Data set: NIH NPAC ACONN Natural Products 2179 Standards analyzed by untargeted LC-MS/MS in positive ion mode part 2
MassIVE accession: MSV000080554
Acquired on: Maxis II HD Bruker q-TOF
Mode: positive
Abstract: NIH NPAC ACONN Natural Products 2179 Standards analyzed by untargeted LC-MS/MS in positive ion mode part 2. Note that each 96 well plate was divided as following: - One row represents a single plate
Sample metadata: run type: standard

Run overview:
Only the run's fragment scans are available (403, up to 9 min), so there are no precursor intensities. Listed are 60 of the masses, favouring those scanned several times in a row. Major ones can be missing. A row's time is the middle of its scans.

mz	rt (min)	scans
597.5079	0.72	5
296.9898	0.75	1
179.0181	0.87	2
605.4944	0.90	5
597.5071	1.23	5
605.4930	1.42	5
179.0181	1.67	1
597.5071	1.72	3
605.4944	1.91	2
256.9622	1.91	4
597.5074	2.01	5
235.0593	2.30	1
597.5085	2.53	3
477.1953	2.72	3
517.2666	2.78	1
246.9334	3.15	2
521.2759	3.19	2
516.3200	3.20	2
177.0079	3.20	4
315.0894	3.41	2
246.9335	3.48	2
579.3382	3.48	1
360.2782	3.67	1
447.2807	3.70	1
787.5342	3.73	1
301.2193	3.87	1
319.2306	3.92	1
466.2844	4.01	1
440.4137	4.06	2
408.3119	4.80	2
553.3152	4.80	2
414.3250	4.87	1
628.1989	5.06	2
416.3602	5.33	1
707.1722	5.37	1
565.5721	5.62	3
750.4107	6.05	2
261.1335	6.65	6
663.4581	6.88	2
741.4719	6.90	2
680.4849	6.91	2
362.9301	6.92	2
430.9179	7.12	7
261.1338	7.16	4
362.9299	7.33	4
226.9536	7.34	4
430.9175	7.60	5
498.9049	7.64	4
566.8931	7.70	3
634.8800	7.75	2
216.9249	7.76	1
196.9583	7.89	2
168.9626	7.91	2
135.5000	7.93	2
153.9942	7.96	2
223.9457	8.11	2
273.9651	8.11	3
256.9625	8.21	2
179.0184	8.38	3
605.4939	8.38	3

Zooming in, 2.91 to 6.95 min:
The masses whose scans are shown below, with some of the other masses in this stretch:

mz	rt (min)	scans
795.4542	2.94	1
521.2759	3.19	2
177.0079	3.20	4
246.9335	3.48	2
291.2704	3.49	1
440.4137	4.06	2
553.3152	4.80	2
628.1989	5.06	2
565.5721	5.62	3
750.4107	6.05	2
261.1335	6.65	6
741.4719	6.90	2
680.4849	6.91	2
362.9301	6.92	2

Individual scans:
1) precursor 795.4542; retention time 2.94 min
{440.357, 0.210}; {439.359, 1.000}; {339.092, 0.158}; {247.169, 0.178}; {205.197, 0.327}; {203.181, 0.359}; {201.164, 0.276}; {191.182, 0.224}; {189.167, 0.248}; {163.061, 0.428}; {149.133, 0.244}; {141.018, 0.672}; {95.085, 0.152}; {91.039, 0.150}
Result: Zingibroside R1, CC1(C)CCC2(C(=O)O)CCC3(C)C(=CCC4C5(C)CCC(OC6OC(C(=O)O)C(O)C(O)C6OC6OC(CO)C(O)C(O)C6O)C(C)(C)C5CCC43C)C2C1 or a close isomer (C42H66O14, [M+H]+). Likely class: Prenol lipids.
Ranked candidates for C42H66O14 [M+H]+:
  0.36 Zingibroside R1, CC1(C)CCC2(C(=O)O)CCC3(C)C(=CCC4C5(C)CCC(OC6OC(C(=O)O)C(O)C(O)C6OC6OC(CO)C(O)C(O)C6O)C(C)(C)C5CCC43C)C2C1
  0.10 CC1(C)CCC2(C(=O)O)CCC3(C)C(=CCC4C5(C)CCC(OC6OC(C(=O)O)C(O)C(OC7OC(CO)C(O)C(O)C7O)C6O)C(C)(C)C5CCC43C)C2C1
  0.08 Calendulaglycoside E, CC1(C)CCC2(C(=O)O)CCC3(C)C(=CCC4C5(C)CCC(OC6OC(C(=O)O)C(OC7OC(CO)C(O)C(O)C7O)C(O)C6O)C(C)(C)C5CCC43C)C2C1
  0.06 CC1CCC2(C(=O)OC3OC(CO)C(O)C(O)C3O)CCC3(C)C(=CCC4C5(C)CCC(OC6OC(C(=O)O)C(O)C(O)C6O)C(C)(C)C5CCC43C)C2C1C
  0.40 not listed

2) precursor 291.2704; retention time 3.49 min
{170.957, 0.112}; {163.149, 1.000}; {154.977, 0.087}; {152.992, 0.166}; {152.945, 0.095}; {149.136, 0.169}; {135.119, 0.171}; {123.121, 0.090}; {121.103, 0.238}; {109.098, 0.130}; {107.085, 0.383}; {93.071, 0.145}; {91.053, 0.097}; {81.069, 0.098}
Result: Ion formula C20H35O+; adduct and structure open.

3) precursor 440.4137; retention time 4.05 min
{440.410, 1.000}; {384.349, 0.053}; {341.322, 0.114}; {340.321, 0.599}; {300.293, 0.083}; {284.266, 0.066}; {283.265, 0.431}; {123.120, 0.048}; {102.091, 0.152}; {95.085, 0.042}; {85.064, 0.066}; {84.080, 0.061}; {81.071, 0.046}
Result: Ion C27H54NO3+, likely [M+H]+ of C27H53NO3; structure open.
Ranked candidates for C27H53NO3 [M+H]+:
  0.20 CCCCCCCCCCCCCCCC(=O)OCCN1C(C)(C)CC(O)CC1(C)C (in silico)
  0.80 not listed

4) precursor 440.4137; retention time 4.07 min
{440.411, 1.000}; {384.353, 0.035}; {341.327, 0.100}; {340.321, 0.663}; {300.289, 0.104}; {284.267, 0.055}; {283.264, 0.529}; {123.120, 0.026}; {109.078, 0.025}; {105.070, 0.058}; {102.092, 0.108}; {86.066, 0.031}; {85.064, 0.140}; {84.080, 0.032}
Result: Ion C27H54NO3+, likely [M+H]+ of C27H53NO3; structure open.
Ranked candidates for C27H53NO3 [M+H]+:
  0.20 CCCCCCCCCCCCCCCC(=O)OCCN1C(C)(C)CC(O)CC1(C)C (in silico)
  0.80 not listed

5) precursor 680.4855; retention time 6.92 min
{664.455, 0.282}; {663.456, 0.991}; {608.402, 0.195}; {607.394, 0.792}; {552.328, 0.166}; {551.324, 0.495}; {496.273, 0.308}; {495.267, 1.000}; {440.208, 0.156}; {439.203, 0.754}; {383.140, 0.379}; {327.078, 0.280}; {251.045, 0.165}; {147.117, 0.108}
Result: Ion formula C42H67NO4P+; adduct and structure open. Likely class: Organic phosphoric acids and derivatives.

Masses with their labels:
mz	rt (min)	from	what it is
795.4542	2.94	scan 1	Zingibroside R1 or an isomer, C42H66O14 [M+H]+
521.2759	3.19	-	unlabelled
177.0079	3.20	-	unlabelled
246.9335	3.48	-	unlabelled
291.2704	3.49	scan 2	C20H35O+
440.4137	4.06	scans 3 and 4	probably C27H53NO3 [M+H]+
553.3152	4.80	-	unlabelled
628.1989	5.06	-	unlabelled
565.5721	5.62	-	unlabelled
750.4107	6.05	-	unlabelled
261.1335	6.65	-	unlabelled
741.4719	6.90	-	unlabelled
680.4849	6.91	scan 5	C42H67NO4P+
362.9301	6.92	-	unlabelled